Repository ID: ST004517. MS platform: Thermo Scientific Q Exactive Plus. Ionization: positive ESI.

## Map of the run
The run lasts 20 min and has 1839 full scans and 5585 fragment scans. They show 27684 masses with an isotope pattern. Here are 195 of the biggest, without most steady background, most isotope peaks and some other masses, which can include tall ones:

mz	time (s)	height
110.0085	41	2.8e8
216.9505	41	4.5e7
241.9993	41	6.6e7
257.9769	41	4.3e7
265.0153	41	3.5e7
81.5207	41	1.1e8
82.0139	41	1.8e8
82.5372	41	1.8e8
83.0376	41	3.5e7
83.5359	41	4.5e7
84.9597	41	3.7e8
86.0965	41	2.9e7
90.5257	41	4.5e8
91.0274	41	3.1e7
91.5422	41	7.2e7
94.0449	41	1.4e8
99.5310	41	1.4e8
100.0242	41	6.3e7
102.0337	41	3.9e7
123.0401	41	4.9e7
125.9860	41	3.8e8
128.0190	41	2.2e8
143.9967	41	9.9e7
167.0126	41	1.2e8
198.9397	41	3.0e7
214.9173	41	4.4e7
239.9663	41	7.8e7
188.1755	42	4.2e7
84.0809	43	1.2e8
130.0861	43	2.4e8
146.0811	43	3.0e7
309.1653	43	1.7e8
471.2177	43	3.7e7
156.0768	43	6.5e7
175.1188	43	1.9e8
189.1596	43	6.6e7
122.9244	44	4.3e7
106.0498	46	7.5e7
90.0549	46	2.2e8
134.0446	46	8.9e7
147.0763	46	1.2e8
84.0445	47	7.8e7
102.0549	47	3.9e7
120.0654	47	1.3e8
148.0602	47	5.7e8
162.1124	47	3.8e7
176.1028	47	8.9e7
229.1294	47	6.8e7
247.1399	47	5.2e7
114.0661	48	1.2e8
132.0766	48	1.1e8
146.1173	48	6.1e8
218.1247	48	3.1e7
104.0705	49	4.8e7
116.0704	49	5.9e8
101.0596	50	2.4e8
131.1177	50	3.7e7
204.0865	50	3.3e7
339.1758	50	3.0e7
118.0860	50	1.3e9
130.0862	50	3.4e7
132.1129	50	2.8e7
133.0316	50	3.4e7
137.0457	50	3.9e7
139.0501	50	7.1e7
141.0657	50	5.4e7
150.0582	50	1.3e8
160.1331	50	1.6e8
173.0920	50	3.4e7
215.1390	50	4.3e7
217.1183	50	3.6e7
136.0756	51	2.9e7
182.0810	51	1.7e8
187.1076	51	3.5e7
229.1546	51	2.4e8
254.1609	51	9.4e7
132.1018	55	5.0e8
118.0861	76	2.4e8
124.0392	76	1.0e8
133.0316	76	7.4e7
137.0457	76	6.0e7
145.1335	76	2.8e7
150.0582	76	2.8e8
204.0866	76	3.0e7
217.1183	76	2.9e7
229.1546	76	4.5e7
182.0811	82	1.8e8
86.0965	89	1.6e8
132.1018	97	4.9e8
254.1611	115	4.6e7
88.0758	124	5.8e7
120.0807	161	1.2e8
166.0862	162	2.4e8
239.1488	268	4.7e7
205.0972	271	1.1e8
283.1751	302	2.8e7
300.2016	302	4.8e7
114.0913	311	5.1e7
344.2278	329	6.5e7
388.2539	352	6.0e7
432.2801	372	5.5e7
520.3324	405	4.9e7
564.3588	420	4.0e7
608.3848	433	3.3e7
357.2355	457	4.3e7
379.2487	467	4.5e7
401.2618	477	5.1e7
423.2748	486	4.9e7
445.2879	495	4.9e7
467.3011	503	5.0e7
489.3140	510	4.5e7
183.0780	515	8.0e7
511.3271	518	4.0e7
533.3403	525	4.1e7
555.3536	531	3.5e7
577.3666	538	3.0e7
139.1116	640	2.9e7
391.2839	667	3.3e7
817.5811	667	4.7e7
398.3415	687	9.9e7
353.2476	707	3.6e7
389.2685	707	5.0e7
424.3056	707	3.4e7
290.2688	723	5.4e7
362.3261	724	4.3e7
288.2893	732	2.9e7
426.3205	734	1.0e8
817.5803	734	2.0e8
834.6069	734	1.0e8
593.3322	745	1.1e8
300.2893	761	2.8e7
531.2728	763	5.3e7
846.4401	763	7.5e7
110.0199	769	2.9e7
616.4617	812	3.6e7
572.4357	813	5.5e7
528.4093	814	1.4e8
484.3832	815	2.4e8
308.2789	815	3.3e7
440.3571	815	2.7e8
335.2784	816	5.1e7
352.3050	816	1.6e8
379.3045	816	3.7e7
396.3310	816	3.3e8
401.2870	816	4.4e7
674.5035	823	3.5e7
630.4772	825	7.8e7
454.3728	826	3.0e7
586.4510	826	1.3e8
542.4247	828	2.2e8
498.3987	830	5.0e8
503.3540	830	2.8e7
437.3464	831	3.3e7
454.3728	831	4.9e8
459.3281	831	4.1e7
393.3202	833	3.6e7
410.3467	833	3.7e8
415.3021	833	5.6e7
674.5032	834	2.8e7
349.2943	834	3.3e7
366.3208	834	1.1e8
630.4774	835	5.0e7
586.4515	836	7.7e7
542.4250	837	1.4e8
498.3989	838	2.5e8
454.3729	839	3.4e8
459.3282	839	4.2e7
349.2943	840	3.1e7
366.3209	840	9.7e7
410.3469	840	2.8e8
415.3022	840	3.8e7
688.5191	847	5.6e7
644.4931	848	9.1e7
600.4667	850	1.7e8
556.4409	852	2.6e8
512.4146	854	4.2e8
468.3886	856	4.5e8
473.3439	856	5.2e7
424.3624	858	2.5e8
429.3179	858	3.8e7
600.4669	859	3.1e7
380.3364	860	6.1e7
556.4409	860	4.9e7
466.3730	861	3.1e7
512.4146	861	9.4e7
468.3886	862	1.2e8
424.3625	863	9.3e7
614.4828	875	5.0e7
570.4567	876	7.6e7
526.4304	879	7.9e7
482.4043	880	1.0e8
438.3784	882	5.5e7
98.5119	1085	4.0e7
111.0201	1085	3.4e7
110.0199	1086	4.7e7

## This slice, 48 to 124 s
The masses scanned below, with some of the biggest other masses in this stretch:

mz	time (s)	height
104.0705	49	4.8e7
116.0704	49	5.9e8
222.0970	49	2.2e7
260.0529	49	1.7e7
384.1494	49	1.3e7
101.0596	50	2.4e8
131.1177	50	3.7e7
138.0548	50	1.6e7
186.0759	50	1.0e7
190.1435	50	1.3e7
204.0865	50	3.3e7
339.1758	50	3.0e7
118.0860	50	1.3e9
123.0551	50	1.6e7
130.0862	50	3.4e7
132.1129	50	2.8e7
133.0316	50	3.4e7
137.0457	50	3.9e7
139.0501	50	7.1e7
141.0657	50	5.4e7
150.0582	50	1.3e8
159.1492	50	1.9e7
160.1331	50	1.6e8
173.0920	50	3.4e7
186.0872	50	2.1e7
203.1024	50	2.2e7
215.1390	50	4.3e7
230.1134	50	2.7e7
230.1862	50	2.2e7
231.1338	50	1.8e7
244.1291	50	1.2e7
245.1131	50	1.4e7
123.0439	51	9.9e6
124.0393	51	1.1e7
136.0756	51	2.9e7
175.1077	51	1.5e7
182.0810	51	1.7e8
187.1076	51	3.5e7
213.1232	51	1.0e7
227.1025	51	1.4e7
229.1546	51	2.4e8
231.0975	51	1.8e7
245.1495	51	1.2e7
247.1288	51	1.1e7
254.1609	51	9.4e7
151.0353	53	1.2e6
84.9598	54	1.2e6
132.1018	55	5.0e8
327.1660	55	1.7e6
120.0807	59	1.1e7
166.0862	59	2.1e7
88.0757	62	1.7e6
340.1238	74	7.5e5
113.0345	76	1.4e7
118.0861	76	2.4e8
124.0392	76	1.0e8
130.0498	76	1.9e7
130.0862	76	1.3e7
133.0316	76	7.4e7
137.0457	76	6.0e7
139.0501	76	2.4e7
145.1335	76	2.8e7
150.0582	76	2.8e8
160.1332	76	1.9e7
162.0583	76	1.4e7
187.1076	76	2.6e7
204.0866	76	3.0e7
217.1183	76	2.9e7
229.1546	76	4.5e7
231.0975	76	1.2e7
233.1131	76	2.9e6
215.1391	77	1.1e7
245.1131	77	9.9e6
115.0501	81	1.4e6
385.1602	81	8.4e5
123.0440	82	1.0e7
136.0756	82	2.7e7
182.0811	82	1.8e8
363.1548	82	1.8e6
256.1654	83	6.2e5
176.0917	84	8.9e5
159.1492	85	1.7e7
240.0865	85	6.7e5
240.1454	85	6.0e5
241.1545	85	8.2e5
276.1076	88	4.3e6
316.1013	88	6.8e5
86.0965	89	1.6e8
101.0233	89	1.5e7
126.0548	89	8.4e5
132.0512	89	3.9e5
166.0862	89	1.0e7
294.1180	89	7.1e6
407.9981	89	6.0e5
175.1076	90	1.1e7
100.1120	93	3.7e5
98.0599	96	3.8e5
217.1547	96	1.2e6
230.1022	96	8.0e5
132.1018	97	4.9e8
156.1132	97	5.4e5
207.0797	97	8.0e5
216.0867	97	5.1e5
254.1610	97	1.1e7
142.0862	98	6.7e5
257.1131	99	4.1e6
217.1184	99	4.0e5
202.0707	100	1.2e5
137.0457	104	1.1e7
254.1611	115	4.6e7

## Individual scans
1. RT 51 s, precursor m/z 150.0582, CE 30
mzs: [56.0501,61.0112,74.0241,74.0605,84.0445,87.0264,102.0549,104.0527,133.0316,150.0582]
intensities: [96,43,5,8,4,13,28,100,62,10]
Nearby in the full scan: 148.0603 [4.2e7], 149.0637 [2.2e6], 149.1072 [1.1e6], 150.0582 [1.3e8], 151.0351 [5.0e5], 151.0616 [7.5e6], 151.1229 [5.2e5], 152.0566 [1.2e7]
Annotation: Level 2: Methionine | C5H11NO2S | [M+H]+ | CSCCC(N)C(=O)O. (Organic acids and derivatives > Carboxylic acids and derivatives).
Fragment ions:
- 56.0501 C3H6N+ (C2H6O2S lost)
- 61.0112 C2H5S+ (C3H7NO2 lost)
- 74.0241 C2H4NO2+ (C3H8S lost)
- 74.0605 C3H8NO+ (C2H4OS lost)
- 84.0445 C4H6NO+
- 87.0264 C4H7S+ (CH5NO2 lost)
- 102.0549 C4H8NO2+ (CH4S lost)
- 104.0527 C4H10NS+ (CH2O2 lost)
- 133.0316 C5H9O2S+ (NH3 lost)
- 150.0582 C5H12NO2S+ (precursor)

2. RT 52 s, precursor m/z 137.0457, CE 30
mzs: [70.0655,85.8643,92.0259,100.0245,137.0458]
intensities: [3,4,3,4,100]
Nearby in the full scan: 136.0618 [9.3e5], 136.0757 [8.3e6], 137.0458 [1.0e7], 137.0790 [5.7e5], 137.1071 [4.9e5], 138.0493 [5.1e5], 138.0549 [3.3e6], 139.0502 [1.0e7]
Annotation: Tentative composition C5H5N4O+.

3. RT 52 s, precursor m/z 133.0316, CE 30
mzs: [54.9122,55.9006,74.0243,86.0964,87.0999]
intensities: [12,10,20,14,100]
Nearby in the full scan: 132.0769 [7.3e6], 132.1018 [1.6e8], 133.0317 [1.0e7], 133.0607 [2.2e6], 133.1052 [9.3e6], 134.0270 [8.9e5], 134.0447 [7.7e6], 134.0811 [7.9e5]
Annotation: Elutes with scan 1, and the two masses fit one molecule, C5H11NO2S, as [M+H]+ there and [M+H-NH3]+ here. Without that clue: Unknown. The spectrum may be mixed.

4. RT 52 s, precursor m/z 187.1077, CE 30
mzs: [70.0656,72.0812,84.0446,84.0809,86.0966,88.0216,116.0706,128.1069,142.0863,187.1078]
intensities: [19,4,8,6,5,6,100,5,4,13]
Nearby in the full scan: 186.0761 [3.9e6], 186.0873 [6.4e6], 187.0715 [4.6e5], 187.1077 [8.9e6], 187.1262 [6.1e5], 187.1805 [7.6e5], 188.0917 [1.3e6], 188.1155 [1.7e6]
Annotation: [M+H]+ of C8H14N2O3; probably Alanyl-proline, CC(N)C(=O)N1CCCC1C(=O)O or a near isomer. Confidence 0.71. Class: Carboxylic acids and derivatives.
Fragment ions:
- 70.0656 C4H8N+ (C4H7NO3 lost)
- 84.0446 C4H6NO+ (C4H9NO2 lost)
- 84.0809 C5H10N+ (C3H5NO3 lost)
- 86.0966 C5H12N+ (C3H3NO3 lost)
- 116.0706 C5H10NO2+ (C3H5NO lost)
- 128.1069 C7H14NO+ (CHNO2 lost)
- 187.1078 C8H15N2O3+ (precursor)

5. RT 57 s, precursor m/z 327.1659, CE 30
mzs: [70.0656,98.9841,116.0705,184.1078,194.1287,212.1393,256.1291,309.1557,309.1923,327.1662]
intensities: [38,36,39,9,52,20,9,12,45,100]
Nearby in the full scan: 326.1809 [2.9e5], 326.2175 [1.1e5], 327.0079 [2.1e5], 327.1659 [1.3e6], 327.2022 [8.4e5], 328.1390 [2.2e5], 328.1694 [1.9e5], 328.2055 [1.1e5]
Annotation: Tentative composition C14H23N4O5+. This ion alone may not settle the call. Confidence 0.88.
Fragment ions:
- 70.0656 C4H8N+
- 116.0705 C5H10NO2+
- 184.1078 C8H14N3O2+ (C6H9NO3 lost)
- 194.1287 C10H16N3O+ (C4H7NO4 lost)
- 212.1393 C10H18N3O2+ (C4H5NO3 lost)
- 256.1291 C11H18N3O4+ (C3H5NO lost)
- 309.1557 C14H21N4O4+ (H2O lost)
- 327.1662 C14H23N4O5+ (precursor)

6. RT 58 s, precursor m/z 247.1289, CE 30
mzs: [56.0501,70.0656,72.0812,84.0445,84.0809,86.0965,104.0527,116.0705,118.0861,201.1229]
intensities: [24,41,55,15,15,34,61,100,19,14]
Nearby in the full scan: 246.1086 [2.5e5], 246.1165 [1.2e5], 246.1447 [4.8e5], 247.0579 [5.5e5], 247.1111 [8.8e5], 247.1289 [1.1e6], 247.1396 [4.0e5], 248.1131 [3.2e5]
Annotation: Tentatively H-glu-val-oh, CC(C)C(NC(=O)C(N)CCC(=O)O)C(=O)O or a related isomer (C10H18N2O5, [M+H]+). Confidence 0.52. Class: Carboxylic acids and derivatives. A better scan would help confirm this. The spectrum may be mixed.
Fragment ions:
- 56.0501 C3H6N+ (C7H13NO5 lost)
- 70.0656 C4H8N+ (C6H11NO5 lost)
- 72.0812 C4H10N+ (C6H9NO5 lost)
- 84.0445 C4H6NO+ (C6H13NO4 lost)
- 84.0809 C5H10N+ (C5H9NO5 lost)
- 86.0965 C5H12N+ (C5H7NO5 lost)
- 116.0705 C5H10NO2+ (C5H9NO3 lost)
- 118.0861 C5H12NO2+ (C5H7NO3 lost)
- 201.1229 C9H17N2O3+ (CH2O2 lost)
Candidates for C10H18N2O5 [M+H]+, with the chance of each:
- H-glu-val-oh, CC(C)C(NC(=O)C(N)CCC(=O)O)C(=O)O (38%)
- gamma-glutamylvaline, CC(C)C(NC(=O)CCC(N)C(=O)O)C(=O)O (10%)
- not listed (52%)

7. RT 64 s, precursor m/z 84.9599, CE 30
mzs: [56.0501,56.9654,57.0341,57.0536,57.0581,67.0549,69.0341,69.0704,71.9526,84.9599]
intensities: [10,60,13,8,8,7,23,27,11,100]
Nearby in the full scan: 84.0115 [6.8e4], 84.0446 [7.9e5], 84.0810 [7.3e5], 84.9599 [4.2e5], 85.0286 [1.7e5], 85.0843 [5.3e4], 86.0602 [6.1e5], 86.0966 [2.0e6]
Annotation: Precursor loses CO to 56.9654.

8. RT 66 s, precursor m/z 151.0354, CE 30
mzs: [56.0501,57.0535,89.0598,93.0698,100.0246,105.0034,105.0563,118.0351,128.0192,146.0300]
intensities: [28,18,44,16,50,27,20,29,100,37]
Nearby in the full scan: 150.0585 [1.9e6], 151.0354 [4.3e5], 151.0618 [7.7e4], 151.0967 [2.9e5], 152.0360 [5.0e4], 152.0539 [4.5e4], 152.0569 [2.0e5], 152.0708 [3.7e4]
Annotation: Reads as magnesium adduct ion (MgC5H7N2O2+). Confidence 0.60. The spectrum may be mixed.

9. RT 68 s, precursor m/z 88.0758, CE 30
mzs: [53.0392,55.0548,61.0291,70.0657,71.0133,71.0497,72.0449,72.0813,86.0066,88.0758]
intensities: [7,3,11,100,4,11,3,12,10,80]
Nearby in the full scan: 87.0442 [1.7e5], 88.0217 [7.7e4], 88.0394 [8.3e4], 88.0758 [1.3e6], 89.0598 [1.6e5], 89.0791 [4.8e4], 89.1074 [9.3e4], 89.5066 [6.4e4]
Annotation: Ion C4H10NO+, likely [M+H]+ of C4H9NO; structure open. Confidence 0.90.
Fragment ions:
- 53.0392 C4H5+ (H2O + NH3 lost)
- 70.0657 C4H8N+ (H2O lost)
- 71.0497 C4H7O+ (NH3 lost)
- 88.0758 C4H10NO+ (precursor)

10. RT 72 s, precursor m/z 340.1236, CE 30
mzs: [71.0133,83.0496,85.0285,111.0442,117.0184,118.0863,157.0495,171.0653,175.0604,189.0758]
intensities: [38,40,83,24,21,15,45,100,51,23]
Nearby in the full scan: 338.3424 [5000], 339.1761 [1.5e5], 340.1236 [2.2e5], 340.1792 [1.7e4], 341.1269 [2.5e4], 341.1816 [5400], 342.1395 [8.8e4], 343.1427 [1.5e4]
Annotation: Ion C12H22NO10+, likely [M+NH4]+ of C12H18O10; structure open. Confidence 0.73.
Fragment ions:
- 71.0133 C3H3O2+
- 83.0496 C5H7O+
- 85.0285 C4H5O2+
- 111.0442 C6H7O2+
- 117.0184 C4H5O4+
- 157.0495 C7H9O4+ (C5H13NO6 lost)
- 171.0653 C8H11O4+ (C4H11NO6 lost)
- 175.0604 C7H11O5+ (C5H11NO5 lost)
- 189.0758 C8H13O5+ (C4H9NO5 lost)
Candidates for C12H18O10 [M+NH4]+, with the chance of each:
- Lepidimoic acid, CC1OC(O)C(OC2OC(C(=O)O)=CC(O)C2O)C(O)C1O (17%)
- CC(O)C(O)C(O)C(C=O)OC1OC(C(=O)O)=CC(O)C1O (3%)
- not listed (80%)

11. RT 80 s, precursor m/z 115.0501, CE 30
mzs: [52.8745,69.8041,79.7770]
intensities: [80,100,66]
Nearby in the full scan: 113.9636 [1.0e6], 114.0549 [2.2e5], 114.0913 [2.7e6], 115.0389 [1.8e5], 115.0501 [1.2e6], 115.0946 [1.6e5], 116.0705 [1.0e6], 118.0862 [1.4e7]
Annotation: Tentative composition C4H7N2O2+. A better scan would help confirm this. Much of the strong signal is not assigned to this ion.

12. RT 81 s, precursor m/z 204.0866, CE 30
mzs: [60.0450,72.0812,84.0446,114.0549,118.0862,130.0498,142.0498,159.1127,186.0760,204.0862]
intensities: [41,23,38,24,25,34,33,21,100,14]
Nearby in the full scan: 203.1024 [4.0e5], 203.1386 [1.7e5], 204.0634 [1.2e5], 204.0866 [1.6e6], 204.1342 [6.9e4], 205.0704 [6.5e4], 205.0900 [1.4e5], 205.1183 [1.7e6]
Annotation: Ion formula C8H14NO5+; adduct and structure open. Confidence 1.00. Class: Carboxylic acids and derivatives.
Fragment ions:
- 60.0450 C2H6NO+ (C6H8O4 lost)
- 72.0812 C4H10N+ (C4H4O5 lost)
- 84.0446 C4H6NO+ (C4H8O4 lost)
- 114.0549 C5H8NO2+ (C3H6O3 lost)
- 118.0862 C5H12NO2+ (C3H2O3 lost)
- 130.0498 C5H8NO3+ (C3H6O2 lost)
- 142.0498 C6H8NO3+ (C2H6O2 lost)
- 186.0760 C8H12NO4+ (H2O lost)
- 204.0862 C8H14NO5+ (precursor)

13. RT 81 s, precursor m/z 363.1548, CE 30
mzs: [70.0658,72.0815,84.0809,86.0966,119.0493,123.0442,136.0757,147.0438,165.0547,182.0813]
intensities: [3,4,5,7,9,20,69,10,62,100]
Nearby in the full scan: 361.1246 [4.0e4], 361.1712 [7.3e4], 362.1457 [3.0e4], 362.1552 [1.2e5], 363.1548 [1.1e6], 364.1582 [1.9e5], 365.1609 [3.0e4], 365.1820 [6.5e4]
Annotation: Ion formula C18H23N2O6+; adduct and structure open. Confidence 1.00. Class: Carboxylic acids and derivatives.
Fragment ions:
- 72.0815 C4H10N+
- 84.0809 C5H10N+
- 86.0966 C5H12N+
- 119.0493 C8H7O+
- 123.0442 C7H7O2+
- 136.0757 C8H10NO+
- 147.0438 C9H7O2+
- 165.0547 C9H9O3+ (C9H14N2O3 lost)
- 182.0813 C9H12NO3+ (C9H11NO3 lost)

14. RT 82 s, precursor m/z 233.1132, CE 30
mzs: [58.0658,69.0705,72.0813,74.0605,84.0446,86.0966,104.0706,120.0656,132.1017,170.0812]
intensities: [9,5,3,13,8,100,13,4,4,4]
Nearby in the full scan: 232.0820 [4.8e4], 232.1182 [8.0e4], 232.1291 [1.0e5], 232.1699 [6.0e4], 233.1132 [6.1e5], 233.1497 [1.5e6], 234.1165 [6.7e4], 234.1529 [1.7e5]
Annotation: Ion C9H17N2O5+, likely [M+H]+ of C9H16N2O5; structure open. Confidence 0.95. Class: Carboxylic acids and derivatives.
Fragment ions:
- 58.0658 C3H8N+ (C6H9NO5 lost)
- 69.0705 C5H9+ (C4H8N2O5 lost)
- 74.0605 C3H8NO+ (C6H9NO4 lost)
- 84.0446 C4H6NO+ (C5H11NO4 lost)
- 86.0966 C5H12N+ (C4H5NO5 lost)
- 104.0706 C4H10NO2+ (C5H7NO3 lost)
- 120.0656 C4H10NO3+ (C5H7NO2 lost)
Candidates for C9H16N2O5 [M+H]+, with the chance of each:
- gamma-Glutamyl-2-aminobutyric acid, CCC(NC(=O)CCC(N)C(=O)O)C(=O)O (15%)
- not listed (85%)

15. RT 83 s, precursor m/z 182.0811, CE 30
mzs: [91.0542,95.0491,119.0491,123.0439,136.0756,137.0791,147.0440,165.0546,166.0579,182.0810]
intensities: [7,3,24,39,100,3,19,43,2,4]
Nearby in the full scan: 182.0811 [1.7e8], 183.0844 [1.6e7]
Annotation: C9H11NO3, seen as [M+H]+. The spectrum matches Tyrosine, c1cc(O)ccc1CC(N)C(=O)O (MSI level 2). Class: Carboxylic acids and derivatives.
Fragment ions:
- 91.0542 C7H7+ (C2H5NO3 lost)
- 95.0491 C6H7O+ (C3H5NO2 lost)
- 119.0491 C8H7O+ (CH5NO2 lost)
- 123.0439 C7H7O2+ (C2H5NO lost)
- 136.0756 C8H10NO+ (CH2O2 lost)
- 147.0440 C9H7O2+ (H2O + NH3 lost)
- 165.0546 C9H9O3+ (NH3 lost)
- 182.0810 C9H12NO3+ (precursor)

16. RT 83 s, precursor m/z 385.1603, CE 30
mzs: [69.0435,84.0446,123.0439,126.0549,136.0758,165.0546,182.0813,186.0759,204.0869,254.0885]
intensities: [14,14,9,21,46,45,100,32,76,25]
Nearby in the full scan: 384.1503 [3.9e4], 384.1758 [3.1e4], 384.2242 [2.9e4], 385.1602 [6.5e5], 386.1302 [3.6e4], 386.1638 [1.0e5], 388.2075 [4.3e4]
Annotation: Ion C17H25N2O8+, likely [M+H]+ of C17H24N2O8; structure open. Confidence 0.93. Class: Carboxylic acids and derivatives.
Fragment ions:
- 84.0446 C4H6NO+
- 123.0439 C7H7O2+
- 126.0549 C6H8NO2+
- 136.0758 C8H10NO+
- 165.0546 C9H9O3+
- 182.0813 C9H12NO3+
- 186.0759 C8H12NO4+ (C9H13NO4 lost)
- 204.0869 C8H14NO5+ (C9H11NO3 lost)
Candidates for C17H24N2O8 [M+H]+, with the chance of each:
- O=C(CCC(NCC(O)CO)C(=O)O)NC(Cc1ccc(O)cc1)C(=O)O (in silico) (22%)
- not listed (78%)

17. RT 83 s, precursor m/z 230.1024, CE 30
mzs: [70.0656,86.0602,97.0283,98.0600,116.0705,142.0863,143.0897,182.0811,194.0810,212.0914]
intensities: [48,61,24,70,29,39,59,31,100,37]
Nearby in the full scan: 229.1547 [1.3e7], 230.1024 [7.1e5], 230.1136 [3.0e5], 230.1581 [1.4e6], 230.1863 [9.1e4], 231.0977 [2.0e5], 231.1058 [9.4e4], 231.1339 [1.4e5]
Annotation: Tentative composition C10H16NO5+. Confidence 0.74. The spectrum may be mixed.
Fragment ions:
- 70.0656 C4H8N+ (C6H8O5 lost)
- 86.0602 C4H8NO+ (C6H8O4 lost)
- 97.0283 C5H5O2+ (C5H11NO3 lost)
- 98.0600 C5H8NO+ (C5H8O4 lost)
- 116.0705 C5H10NO2+ (C5H6O3 lost)
- 142.0863 C7H12NO2+ (C3H4O3 lost)
- 182.0811 C9H12NO3+ (CH4O2 lost)
- 194.0810 C10H12NO3+ (2 H2O lost)
- 212.0914 C10H14NO4+ (H2O lost)

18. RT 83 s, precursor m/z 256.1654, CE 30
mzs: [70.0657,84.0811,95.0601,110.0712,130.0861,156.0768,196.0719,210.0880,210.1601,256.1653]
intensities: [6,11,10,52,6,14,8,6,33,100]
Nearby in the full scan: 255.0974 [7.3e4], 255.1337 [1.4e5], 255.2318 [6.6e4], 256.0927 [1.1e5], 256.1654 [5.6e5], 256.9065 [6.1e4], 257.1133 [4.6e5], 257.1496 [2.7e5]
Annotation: Tentative composition C12H22N3O3+. This ion alone may not settle the call. Confidence 0.78.
Fragment ions:
- 70.0657 C4H8N+ (C8H14N2O3 lost)
- 84.0811 C5H10N+ (C7H12N2O3 lost)
- 95.0601 C5H7N2+ (C7H15NO3 lost)
- 110.0712 C5H8N3+ (C7H14O3 lost)
- 130.0861 C6H12NO2+ (C6H10N2O lost)
- 156.0768 C6H10N3O2+ (C6H12O lost)
- 210.1601 C11H20N3O+ (CH2O2 lost)
- 256.1653 C12H22N3O3+ (precursor)

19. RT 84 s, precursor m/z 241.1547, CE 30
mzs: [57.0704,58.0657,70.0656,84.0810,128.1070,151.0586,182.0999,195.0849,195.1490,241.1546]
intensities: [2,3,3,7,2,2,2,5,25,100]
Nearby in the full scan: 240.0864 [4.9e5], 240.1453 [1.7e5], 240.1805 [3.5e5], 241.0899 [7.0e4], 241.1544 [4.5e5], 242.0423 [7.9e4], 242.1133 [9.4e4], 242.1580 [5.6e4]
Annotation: Ion C12H21N2O3+, likely [M+H]+ of C12H20N2O3; structure open. Confidence 0.72. Class: Carboxylic acids and derivatives.
Fragment ions:
- 57.0704 C4H9+ (C8H12N2O3 lost)
- 58.0657 C3H8N+ (C9H13NO3 lost)
- 70.0656 C4H8N+ (C8H13NO3 lost)
- 84.0810 C5H10N+ (C7H11NO3 lost)
- 128.1070 C7H14NO+ (C5H7NO2 lost)
- 195.1490 C11H19N2O+ (CH2O2 lost)
- 241.1546 C12H21N2O3+ (precursor)
Candidates for C12H20N2O3 [M+H]+, with the chance of each:
- O=C(NC1(C(=O)O)CCCC1)C1CCCCN1 (38%)
- not listed (62%)

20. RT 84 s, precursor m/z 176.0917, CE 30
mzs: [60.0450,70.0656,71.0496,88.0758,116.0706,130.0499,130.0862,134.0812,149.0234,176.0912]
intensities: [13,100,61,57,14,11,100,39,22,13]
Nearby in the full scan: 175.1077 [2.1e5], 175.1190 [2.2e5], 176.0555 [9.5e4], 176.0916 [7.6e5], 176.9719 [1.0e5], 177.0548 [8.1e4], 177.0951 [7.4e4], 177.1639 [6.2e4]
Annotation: Ion C7H14NO4+, likely [M+H]+ of C7H13NO4; structure open. Confidence 0.97.
Fragment ions:
- 60.0450 C2H6NO+ (C5H8O3 lost)
- 70.0656 C4H8N+ (C3H6O4 lost)
- 71.0496 C4H7O+ (C3H7NO3 lost)
- 88.0758 C4H10NO+ (C3H4O3 lost)
- 116.0706 C5H10NO2+ (C2H4O2 lost)
- 130.0499 C5H8NO3+ (C2H6O lost)
- 130.0862 C6H12NO2+ (CH2O2 lost)
- 134.0812 C5H12NO3+ (C2H2O lost)
- 176.0912 C7H14NO4+ (precursor)
Candidates for C7H13NO4 [M+H]+, with the chance of each:
- 5-acetamido-2-hydroxypentanoic acid, CC(=O)NCCCC(O)C(=O)O (11%)
- 2-acetamido-5-hydroxypentanoic acid, CC(=O)NC(CCCO)C(=O)O (in silico) (7%)
- not listed (82%)

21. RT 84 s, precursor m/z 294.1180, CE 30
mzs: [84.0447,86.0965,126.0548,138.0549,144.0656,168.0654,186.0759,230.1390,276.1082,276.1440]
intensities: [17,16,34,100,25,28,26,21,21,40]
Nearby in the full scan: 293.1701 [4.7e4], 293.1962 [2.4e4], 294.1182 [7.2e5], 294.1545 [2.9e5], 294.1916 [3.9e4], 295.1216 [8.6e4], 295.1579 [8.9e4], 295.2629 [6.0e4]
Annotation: [M+H]+ of C11H19NO8; best candidate, uncertain: N-Acetylmuramic Acid, CC(=O)NC1C(O)OC(CO)C(O)C1OC(C)C(=O)O. Confidence 0.61. Class: Organooxygen compounds.
Fragment ions:
- 84.0447 C4H6NO+
- 86.0965 C5H12N+
- 126.0548 C6H8NO2+ (C5H12O6 lost)
- 138.0549 C7H8NO2+
- 144.0656 C6H10NO3+ (C5H10O5 lost)
- 168.0654 C8H10NO3+
- 186.0759 C8H12NO4+ (C3H8O4 lost)
- 276.1082 C11H18NO7+ (H2O lost)
Candidates for C11H19NO8 [M+H]+, with the chance of each:
- N-Acetylmuramic Acid, CC(=O)NC1C(O)OC(CO)C(O)C1OC(C)C(=O)O (68%)
- not listed (32%)

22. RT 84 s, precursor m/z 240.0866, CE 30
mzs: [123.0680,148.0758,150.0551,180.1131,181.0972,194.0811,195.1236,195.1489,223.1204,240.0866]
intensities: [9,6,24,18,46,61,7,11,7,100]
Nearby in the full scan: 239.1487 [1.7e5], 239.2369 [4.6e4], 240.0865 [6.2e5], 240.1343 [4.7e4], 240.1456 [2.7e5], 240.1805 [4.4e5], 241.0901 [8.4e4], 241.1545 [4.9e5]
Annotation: Tentative composition C11H14NO5+. Confidence 0.85. Class: Carboxylic acids and derivatives. The spectrum may be mixed.
Fragment ions:
- 123.0680 C7H9NO+•
- 148.0758 C9H10NO+ (C2H4O4 lost)
- 150.0551 C8H8NO2+ (C3H6O3 lost)
- 194.0811 C10H12NO3+ (CH2O2 lost)
- 240.0866 C11H14NO5+ (precursor)
Candidates for C11H13NO5 [M+H]+, with the chance of each:
- CC(C(=O)O)N1C(=O)C2C3CCC(O3)C2C1=O (19%)
- not listed (81%)

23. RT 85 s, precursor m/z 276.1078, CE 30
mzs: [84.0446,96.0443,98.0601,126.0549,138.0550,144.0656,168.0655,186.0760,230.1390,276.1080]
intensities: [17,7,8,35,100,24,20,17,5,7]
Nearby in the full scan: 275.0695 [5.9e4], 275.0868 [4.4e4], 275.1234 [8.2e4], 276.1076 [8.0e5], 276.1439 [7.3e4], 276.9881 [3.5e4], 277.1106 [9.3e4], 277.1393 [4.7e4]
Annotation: Appears at about the same time as scan 21, and the two masses fit one molecule, C11H19NO8, as [M+H]+ there and [M+H-H2O]+ here. The ion is then C11H18NO7+.
Fragment ions:
- 84.0446 C4H6NO+ (C7H12O6 lost)
- 96.0443 C5H6NO+ (C6H12O6 lost)
- 98.0601 C5H8NO+ (C6H10O6 lost)
- 126.0549 C6H8NO2+ (C5H10O5 lost)
- 138.0550 C7H8NO2+ (C4H10O5 lost)
- 144.0656 C6H10NO3+ (C5H8O4 lost)
- 168.0655 C8H10NO3+ (C3H8O4 lost)
- 186.0760 C8H12NO4+ (C3H6O3 lost)
- 276.1080 C11H18NO7+ (precursor)

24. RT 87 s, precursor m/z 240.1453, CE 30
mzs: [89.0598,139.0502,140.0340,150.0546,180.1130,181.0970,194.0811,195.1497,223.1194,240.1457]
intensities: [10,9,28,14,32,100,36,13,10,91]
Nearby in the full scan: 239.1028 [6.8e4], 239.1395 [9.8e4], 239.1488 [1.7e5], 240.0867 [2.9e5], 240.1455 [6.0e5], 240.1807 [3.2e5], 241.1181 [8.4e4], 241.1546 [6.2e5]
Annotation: Tentative composition C10H18N5O2+. Confidence 0.55. The spectrum may be mixed.
Fragment ions:
- 139.0502 C6H7N2O2+ (C4H11N3 lost)
- 150.0546 C8H8NO2+ (C2H10N4 lost)
- 180.1130 C9H14N3O+ (CH4N2O lost)
- 181.0970 C9H13N2O2+ (CH5N3 lost)
- 223.1194 C10H15N4O2+ (NH3 lost)
- 240.1457 C10H18N5O2+ (precursor)

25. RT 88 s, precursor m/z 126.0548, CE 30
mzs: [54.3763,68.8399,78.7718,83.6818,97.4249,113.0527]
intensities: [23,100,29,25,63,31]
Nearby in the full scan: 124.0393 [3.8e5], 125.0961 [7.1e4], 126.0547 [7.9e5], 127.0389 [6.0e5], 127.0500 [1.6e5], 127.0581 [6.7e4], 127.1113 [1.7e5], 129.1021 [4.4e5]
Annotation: Tentative composition C6H8NO2+. Possibly formed in the source. Much of the strong signal is not assigned to this ion.

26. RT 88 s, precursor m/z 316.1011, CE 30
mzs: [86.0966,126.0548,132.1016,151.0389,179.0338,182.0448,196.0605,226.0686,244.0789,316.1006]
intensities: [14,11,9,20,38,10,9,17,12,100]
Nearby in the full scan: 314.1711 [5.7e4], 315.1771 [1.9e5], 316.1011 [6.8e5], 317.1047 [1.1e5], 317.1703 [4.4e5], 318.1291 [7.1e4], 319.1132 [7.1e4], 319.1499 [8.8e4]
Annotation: [M+Na]+ of C11H19NO8; probably N-Acetylmuramic Acid, CC(=O)NC1C(O)OC(CO)C(O)C1OC(C)C(=O)O or a near isomer. Confidence 0.75.
Fragment ions:
- 86.0966 C5H12N+
- 126.0548 C6H8NO2+ (C5H11NaO6 lost)
- 132.1016 C6H14NO2+ (C5H5NaO6 lost)
- 151.0389 C8H7O3+
- 179.0338 C9H7O4+
- 182.0448 C8H8NO4+
- 196.0605 C9H10NO4+
- 226.0686 C8H13NNaO5+ (C3H6O3 lost)
- 244.0789 C8H15NNaO6+ (C3H4O2 lost)
- 316.1006 C11H19NNaO8+ (precursor)
Candidates for C11H19NO8 [M+Na]+, with the chance of each:
- N-Acetylmuramic Acid, CC(=O)NC1C(O)OC(CO)C(O)C1OC(C)C(=O)O (50%)
- CC(=O)NC1C(O)OC(CO)C(O)C1OC(=O)C(C)O (3%)
- not listed (47%)

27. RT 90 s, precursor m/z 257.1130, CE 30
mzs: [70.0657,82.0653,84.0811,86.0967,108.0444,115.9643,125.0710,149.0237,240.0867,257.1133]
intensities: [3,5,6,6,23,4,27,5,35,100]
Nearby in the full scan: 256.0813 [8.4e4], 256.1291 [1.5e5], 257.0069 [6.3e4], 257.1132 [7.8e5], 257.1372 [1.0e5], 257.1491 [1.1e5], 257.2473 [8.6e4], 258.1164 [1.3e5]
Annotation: [M+H]+ of C11H16N2O5; best candidate, uncertain: 1-(beta-Ribofuranosyl)-1,4-dihydronicotinamide, NC(=O)C1=CN(C2OC(CO)C(O)C2O)C=CC1. Confidence 0.55.
Fragment ions:
- 70.0657 C4H8N+ (C7H9NO5 lost)
- 82.0653 C5H8N+ (C6H9NO5 lost)
- 84.0811 C5H10N+ (C6H7NO5 lost)
- 86.0967 C5H12N+ (C6H5NO5 lost)
- 108.0444 C6H6NO+ (C5H11NO4 lost)
- 125.0710 C6H9N2O+ (C5H8O4 lost)
- 149.0237 C8H5O3+
- 240.0867 C11H14NO5+ (NH3 lost)
- 257.1133 C11H17N2O5+ (precursor)
Candidates for C11H16N2O5 [M+H]+, with the chance of each:
- 1-(beta-Ribofuranosyl)-1,4-dihydronicotinamide, NC(=O)C1=CN(C2OC(CO)C(O)C2O)C=CC1 (55%)
- NC(=O)C1=CN(C2(O)COC(CO)C2O)C=CC1 (3%)
- not listed (42%)

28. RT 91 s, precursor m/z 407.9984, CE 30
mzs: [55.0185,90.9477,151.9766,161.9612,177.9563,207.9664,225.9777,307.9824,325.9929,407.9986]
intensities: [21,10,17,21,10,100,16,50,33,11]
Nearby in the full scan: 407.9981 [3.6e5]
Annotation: Likely inorganic or metal-containing ion. Confidence 0.80.

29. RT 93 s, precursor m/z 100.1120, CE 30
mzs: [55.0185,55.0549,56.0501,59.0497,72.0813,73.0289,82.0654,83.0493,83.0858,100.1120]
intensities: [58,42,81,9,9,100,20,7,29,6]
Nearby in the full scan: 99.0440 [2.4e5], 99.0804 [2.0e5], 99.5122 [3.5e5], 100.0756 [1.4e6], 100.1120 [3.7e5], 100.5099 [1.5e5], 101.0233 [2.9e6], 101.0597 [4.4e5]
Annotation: Ion formula C6H14N+; adduct and structure open. A better scan would help confirm this. The spectrum may be mixed.

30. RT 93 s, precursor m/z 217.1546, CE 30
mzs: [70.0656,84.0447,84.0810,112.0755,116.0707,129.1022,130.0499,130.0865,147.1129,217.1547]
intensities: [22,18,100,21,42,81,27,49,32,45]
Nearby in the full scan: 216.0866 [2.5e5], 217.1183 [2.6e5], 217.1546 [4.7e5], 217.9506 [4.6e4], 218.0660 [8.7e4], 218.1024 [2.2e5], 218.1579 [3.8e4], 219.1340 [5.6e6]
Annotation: Ion C10H21N2O3+, likely [M+H]+ of C10H20N2O3; structure open. Confidence 0.92. Class: Carboxylic acids and derivatives.
Fragment ions:
- 70.0656 C4H8N+ (C6H13NO3 lost)
- 84.0447 C4H6NO+ (C6H15NO2 lost)
- 84.0810 C5H10N+ (C5H11NO3 lost)
- 112.0755 C6H10NO+ (C4H11NO2 lost)
- 116.0707 C5H10NO2+ (C5H11NO lost)
- 129.1022 C6H13N2O+ (C4H8O2 lost)
- 130.0499 C5H8NO3+ (C5H13N lost)
- 130.0865 C6H12NO2+ (C4H9NO lost)
- 147.1129 C6H15N2O2+ (C4H6O lost)
- 217.1547 C10H21N2O3+ (precursor)

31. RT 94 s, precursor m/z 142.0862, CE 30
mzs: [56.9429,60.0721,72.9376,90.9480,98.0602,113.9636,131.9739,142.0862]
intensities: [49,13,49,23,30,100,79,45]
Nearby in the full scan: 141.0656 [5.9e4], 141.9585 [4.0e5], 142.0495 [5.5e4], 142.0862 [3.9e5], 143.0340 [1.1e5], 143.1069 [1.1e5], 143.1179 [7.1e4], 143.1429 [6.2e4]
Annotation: Tentative composition C7H12NO2+. Much of the strong signal is not assigned to this ion. The spectrum may be mixed.

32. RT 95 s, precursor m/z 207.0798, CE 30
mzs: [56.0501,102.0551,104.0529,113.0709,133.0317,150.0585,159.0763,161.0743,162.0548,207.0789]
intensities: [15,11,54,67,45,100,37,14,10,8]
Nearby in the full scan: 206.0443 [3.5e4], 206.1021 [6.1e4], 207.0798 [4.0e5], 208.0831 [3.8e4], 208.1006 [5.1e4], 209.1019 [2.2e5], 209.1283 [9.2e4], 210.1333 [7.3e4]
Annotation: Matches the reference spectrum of Glycyl-dl-methionine. Formula C7H14N2O3S, ion [M+H]+, structure CSCCC(NC(=O)CN)C(=O)O. (Carboxylic acids and derivatives).
Fragment ions:
- 56.0501 C3H6N+ (C4H9NO3S lost)
- 102.0551 C4H8NO2+ (C3H7NOS lost)
- 104.0529 C4H10NS+ (C3H5NO3 lost)
- 113.0709 C5H9N2O+ (C2H6O2S lost)
- 133.0317 C5H9O2S+ (*C(CCSC)C(=O)O)
- 150.0585 C5H12NO2S+ (*NC(CCSC)C(=O)O)
- 159.0763 C6H11N2O3+ (CH4S lost)
- 161.0743 C6H13N2OS+ (CH2O2 lost)
- 207.0789 C7H15N2O3S+ (precursor)

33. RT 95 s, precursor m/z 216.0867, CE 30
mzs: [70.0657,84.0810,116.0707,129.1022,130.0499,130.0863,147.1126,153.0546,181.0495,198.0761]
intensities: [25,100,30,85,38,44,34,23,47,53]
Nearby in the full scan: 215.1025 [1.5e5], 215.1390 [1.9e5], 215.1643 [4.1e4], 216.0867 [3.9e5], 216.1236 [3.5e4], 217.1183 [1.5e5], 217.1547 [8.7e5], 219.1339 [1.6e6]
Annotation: Ion C9H14NO5+, likely [M+H]+ of C9H13NO5; structure open. Confidence 0.89. Class: Carboxylic acids and derivatives.
Fragment ions:
- 70.0657 C4H8N+ (C5H6O5 lost)
- 84.0810 C5H10N+ (C4H4O5 lost)
- 116.0707 C5H10NO2+ (C4H4O3 lost)
- 130.0499 C5H8NO3+ (C4H6O2 lost)
- 130.0863 C6H12NO2+ (C3H2O3 lost)
- 153.0546 C8H9O3+ (CH5NO2 lost)
- 181.0495 C9H9O4+ (H2O + NH3 lost)
- 198.0761 C9H12NO4+ (H2O lost)

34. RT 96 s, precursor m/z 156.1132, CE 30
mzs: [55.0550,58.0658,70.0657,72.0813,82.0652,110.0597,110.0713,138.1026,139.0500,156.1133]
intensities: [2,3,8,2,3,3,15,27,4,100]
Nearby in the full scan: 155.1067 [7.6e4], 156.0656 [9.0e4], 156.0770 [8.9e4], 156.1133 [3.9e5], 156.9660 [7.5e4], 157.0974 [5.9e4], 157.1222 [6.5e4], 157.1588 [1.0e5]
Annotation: Ion C7H14N3O+, likely [M+H]+ of C7H13N3O; structure open. Confidence 0.92.
Fragment ions:
- 55.0550 C4H7+ (C3H7N3O lost)
- 58.0658 C3H8N+ (C4H6N2O lost)
- 70.0657 C4H8N+ (C3H6N2O lost)
- 72.0813 C4H10N+ (C3H4N2O lost)
- 82.0652 C5H8N+ (C2H6N2O lost)
- 110.0597 C6H8NO+ (CH6N2 lost)
- 110.0713 C5H8N3+ (C2H6O lost)
- 138.1026 C7H12N3+ (H2O lost)
- 156.1133 C7H14N3O+ (precursor)

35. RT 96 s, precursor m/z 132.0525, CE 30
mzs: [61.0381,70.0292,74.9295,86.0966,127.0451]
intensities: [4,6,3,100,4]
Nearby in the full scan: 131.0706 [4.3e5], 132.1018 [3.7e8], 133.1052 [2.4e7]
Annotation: By mass alone: 70.0292 C3H4NO+. The spectrum may be mixed.

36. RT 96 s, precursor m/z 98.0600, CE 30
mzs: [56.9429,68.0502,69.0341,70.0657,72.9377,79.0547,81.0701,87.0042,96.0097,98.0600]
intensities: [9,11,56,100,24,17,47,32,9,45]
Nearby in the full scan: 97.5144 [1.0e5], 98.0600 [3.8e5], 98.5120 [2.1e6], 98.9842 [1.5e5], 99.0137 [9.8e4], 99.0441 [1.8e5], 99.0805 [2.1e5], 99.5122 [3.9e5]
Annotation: Ion formula C5H8NO+; adduct and structure open. Confidence 0.94.
Fragment ions:
- 68.0502 C4H6N+ (CH2O lost)
- 69.0341 C4H5O+ (CH3N lost)
- 70.0657 C4H8N+ (CO lost)
- 98.0600 C5H8NO+ (precursor)

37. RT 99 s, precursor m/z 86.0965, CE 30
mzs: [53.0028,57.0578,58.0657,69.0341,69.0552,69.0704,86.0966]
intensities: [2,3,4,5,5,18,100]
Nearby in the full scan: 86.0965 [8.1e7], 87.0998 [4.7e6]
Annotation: Ion C5H12N+, likely [M+H]+ of C5H11N; structure open. Confidence 0.78.
Fragment ions:
- 58.0657 C3H8N+ (C2H4 lost)
- 69.0704 C5H9+ (NH3 lost)
- 86.0966 C5H12N+ (precursor)
Candidates for C5H11N [M+H]+, with the chance of each:
- pentan-2-imine, CCCC(C)=N (6%)
- Piperidine, C1CCNCC1 (6%)
- not listed (88%)

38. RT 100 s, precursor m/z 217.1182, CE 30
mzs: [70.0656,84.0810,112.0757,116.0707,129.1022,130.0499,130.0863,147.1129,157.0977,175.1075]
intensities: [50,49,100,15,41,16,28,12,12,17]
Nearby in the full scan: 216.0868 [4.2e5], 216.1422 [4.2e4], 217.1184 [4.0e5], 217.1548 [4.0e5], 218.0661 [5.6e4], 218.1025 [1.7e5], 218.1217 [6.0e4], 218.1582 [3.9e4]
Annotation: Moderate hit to 2,5-Bis(acetylamino)pentanoic acid, CC(=O)NCCCC(NC(C)=O)C(=O)O; C9H16N2O4 as [M+H]+. The formula is firmer than the structure. Belongs to Carboxylic acids and derivatives.
Fragment ions:
- 70.0656 C4H8N+ (C5H9NO4 lost)
- 84.0810 C5H10N+ (C4H7NO4 lost)
- 112.0757 C6H10NO+ (C3H7NO3 lost)
- 116.0707 C5H10NO2+ (C4H7NO2 lost)
- 129.1022 C6H13N2O+ (C3H4O3 lost)
- 130.0863 C6H12NO2+ (C3H5NO2 lost)
- 157.0977 C7H13N2O2+ (C2H4O2 lost)
- 175.1075 C7H15N2O3+ (C2H2O lost)

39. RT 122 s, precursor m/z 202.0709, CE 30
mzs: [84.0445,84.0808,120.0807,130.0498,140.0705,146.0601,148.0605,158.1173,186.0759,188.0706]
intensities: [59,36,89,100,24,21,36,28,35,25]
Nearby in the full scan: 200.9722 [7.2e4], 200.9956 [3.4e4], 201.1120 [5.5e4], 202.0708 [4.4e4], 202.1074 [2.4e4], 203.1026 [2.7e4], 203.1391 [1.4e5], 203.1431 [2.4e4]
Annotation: Ion C8H12NO5+, likely [M+H]+ of C8H11NO5; structure open. Confidence 0.82. The spectrum may be mixed.
Fragment ions:
- 84.0445 C4H6NO+ (C4H6O4 lost)
- 84.0808 C5H10N+ (C3H2O5 lost)
- 130.0498 C5H8NO3+ (C3H4O2 lost)
- 140.0705 C7H10NO2+ (CH2O3 lost)
- 148.0605 C5H10NO4+ (C3H2O lost)
Candidates, with the chance of each:
- 2-(prop-2-enoylamino)pentanedioic acid, C=CC(=O)NC(CCC(=O)O)C(=O)O as [M+H]+ (46%)
- 2-(3-hydroxypropanoylamino)pentanedioic acid, O=C(O)CCC(NC(=O)CCO)C(=O)O as [M+H-H2O]+ (in silico) (3%)
- not listed (51%)

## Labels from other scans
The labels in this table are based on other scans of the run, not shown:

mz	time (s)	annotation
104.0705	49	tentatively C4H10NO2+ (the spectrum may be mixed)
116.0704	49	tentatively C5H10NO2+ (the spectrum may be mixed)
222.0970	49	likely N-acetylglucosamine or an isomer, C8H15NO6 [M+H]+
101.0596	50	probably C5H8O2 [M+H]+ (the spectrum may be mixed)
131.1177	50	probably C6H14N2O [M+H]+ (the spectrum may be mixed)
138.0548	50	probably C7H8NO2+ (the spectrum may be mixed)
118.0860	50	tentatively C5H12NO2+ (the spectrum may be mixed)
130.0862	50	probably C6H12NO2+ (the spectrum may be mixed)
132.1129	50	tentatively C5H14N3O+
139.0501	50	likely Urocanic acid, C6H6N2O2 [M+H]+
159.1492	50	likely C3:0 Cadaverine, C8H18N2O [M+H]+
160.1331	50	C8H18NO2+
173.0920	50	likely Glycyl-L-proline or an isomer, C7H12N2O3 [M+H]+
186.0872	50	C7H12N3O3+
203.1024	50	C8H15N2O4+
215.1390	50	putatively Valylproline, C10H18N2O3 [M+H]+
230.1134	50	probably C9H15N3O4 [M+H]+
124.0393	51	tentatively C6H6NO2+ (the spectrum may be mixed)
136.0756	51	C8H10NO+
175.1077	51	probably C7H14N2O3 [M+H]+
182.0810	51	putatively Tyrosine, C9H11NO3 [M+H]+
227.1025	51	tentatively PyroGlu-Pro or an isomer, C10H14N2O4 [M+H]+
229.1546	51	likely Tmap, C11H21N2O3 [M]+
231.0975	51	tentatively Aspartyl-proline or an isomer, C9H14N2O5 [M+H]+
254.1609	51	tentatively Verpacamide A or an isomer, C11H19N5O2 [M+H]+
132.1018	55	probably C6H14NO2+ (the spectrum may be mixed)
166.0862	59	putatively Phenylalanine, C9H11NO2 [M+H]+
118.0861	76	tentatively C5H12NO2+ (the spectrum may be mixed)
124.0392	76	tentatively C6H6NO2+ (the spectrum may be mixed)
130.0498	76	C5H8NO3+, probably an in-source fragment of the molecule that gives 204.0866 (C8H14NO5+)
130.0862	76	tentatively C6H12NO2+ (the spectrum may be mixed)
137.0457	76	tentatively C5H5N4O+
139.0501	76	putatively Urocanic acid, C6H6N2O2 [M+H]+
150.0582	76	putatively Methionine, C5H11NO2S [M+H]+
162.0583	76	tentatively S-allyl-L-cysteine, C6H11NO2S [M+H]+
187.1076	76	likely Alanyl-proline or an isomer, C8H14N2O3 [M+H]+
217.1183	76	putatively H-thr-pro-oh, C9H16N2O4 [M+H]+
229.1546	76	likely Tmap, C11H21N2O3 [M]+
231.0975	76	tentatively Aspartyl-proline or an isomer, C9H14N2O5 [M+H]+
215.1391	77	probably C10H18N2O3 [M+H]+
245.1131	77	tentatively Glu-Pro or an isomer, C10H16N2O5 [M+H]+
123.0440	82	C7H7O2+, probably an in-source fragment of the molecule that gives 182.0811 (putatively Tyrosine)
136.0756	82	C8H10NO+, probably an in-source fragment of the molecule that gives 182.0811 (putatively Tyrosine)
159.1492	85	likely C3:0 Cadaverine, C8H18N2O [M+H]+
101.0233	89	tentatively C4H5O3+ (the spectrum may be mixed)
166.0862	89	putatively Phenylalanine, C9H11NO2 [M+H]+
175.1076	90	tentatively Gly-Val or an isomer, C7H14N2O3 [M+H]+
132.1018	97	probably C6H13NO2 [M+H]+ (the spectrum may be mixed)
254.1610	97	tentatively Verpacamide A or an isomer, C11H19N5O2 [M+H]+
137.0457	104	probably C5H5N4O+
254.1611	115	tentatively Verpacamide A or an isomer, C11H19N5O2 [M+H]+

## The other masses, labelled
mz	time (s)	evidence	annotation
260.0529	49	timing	probably [M+K]+ of the molecule that gives 222.0970 (likely N-acetylglucosamine or an isomer)
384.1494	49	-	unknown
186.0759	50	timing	probably [M+H-2H2O]+ of the molecule that gives 222.0970 (likely N-acetylglucosamine or an isomer)
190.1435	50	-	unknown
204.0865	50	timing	probably [M+H-H2O]+ of the molecule that gives 222.0970 (likely N-acetylglucosamine or an isomer)
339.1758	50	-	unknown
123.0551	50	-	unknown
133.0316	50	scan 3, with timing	probably [M+H-NH3]+ of the molecule that gives 150.0582 (putatively Methionine)
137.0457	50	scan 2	tentatively C5H5N4O+
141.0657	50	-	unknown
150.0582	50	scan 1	putatively Methionine, C5H11NO2S [M+H]+
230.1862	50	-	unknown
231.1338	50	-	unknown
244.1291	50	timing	probably [M+NH4]+ of the molecule that gives 227.1025 (tentatively PyroGlu-Pro or an isomer)
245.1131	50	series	likely a PEG-type polymer or detergent, one of a series 44.026 Da apart in neutral mass
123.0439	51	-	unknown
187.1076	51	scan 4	likely Alanyl-proline or an isomer, C8H14N2O3 [M+H]+
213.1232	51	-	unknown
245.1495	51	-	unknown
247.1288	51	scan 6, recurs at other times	tentatively H-glu-val-oh or an isomer, C10H18N2O5 [M+H]+ (the spectrum may be mixed) (perhaps background, or a peak's tail)
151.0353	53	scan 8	probably a magnesium adduct ion
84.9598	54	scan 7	unknown
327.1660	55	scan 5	tentatively C14H23N4O5+
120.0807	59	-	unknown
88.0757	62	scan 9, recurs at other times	probably C4H9NO [M+H]+ (perhaps background, or a peak's tail)
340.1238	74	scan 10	probably C12H18O10 [M+NH4]+
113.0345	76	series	likely a PEG-type polymer or detergent, one of a series 44.026 Da apart in neutral mass
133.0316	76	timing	probably [M+H-NH3]+ of the molecule that gives 150.0582 (putatively Methionine)
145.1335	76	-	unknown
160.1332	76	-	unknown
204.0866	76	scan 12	C8H14NO5+
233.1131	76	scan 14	probably C9H16N2O5 [M+H]+
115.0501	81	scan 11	tentatively C4H7N2O2+ (the spectrum may be mixed)
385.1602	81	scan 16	probably C17H24N2O8 [M+H]+
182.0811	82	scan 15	putatively Tyrosine, C9H11NO3 [M+H]+
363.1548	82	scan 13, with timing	probably [2M+H]+ of the molecule that gives 182.0811 (putatively Tyrosine)
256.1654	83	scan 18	tentatively C12H22N3O3+
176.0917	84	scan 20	probably C7H13NO4 [M+H]+
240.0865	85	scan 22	tentatively C11H14NO5+ (the spectrum may be mixed)
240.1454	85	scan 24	tentatively C10H18N5O2+ (the spectrum may be mixed)
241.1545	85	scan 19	probably C12H20N2O3 [M+H]+
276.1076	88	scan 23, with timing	probably [M+H-H2O]+ of the molecule that gives 294.1180 (tentatively N-Acetylmuramic Acid)
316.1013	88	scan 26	likely N-Acetylmuramic Acid or an isomer, C11H19NO8 [M+Na]+
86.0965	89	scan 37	probably C5H11N [M+H]+
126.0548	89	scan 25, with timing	C6H8NO2+, probably an in-source fragment of the molecule that gives 316.1013 (likely N-Acetylmuramic Acid or an isomer)
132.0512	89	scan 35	unknown
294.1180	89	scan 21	tentatively N-Acetylmuramic Acid, C11H19NO8 [M+H]+
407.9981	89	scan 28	probably an inorganic or metal-containing ion
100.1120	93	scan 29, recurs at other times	probably C6H14N+ (the spectrum may be mixed) (perhaps background, or a peak's tail)
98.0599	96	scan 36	C5H8NO+
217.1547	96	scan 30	probably C10H20N2O3 [M+H]+
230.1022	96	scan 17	tentatively C10H16NO5+ (the spectrum may be mixed)
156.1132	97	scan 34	probably C7H13N3O [M+H]+
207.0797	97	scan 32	putatively Glycyl-dl-methionine, C7H14N2O3S [M+H]+
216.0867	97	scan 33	probably C9H13NO5 [M+H]+
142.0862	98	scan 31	tentatively C7H12NO2+ (the spectrum may be mixed)
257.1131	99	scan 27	tentatively 1-(beta-Ribofuranosyl)-1,4-dihydronicotinamide, C11H16N2O5 [M+H]+
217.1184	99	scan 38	tentatively 2,5-Bis(acetylamino)pentanoic acid or an isomer, C9H16N2O4 [M+H]+
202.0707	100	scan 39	probably C8H11NO5 [M+H]+ (the spectrum may be mixed)

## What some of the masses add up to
- At 49 s, 4 masses probably come from one molecule, likely N-acetylglucosamine or an isomer (C8H15NO6): 222.0970 [M+H]+, 260.0529 [M+K]+, 204.0865 [M+H-H2O]+ and 186.0759 [M+H-2H2O]+.
- At 50 s, 2 masses probably come from one molecule, putatively Methionine (C5H11NO2S): 150.0582 [M+H]+ and 133.0316 [M+H-NH3]+.
- At 51 s, 2 masses probably come from one molecule, tentatively PyroGlu-Pro or an isomer (C10H14N2O4): 227.1025 [M+H]+ and 244.1291 [M+NH4]+.
- At 76 s, 2 masses probably come from one molecule, putatively Methionine (C5H11NO2S): 150.0582 [M+H]+ and 133.0316 [M+H-NH3]+.
- At 82 s, 4 masses probably come from one molecule, putatively Tyrosine (C9H11NO3): 182.0811 [M+H]+, 363.1548 [2M+H]+, 123.0440 fragment and 136.0756 fragment.
- At 88 s, 2 masses probably come from one molecule, likely N-Acetylmuramic Acid or an isomer (C11H19NO8): 316.1013 [M+Na]+ and 126.0548 fragment.
- At 89 s, 2 masses probably come from one molecule, tentatively N-Acetylmuramic Acid (C11H19NO8): 294.1180 [M+H]+ and 276.1076 [M+H-H2O]+.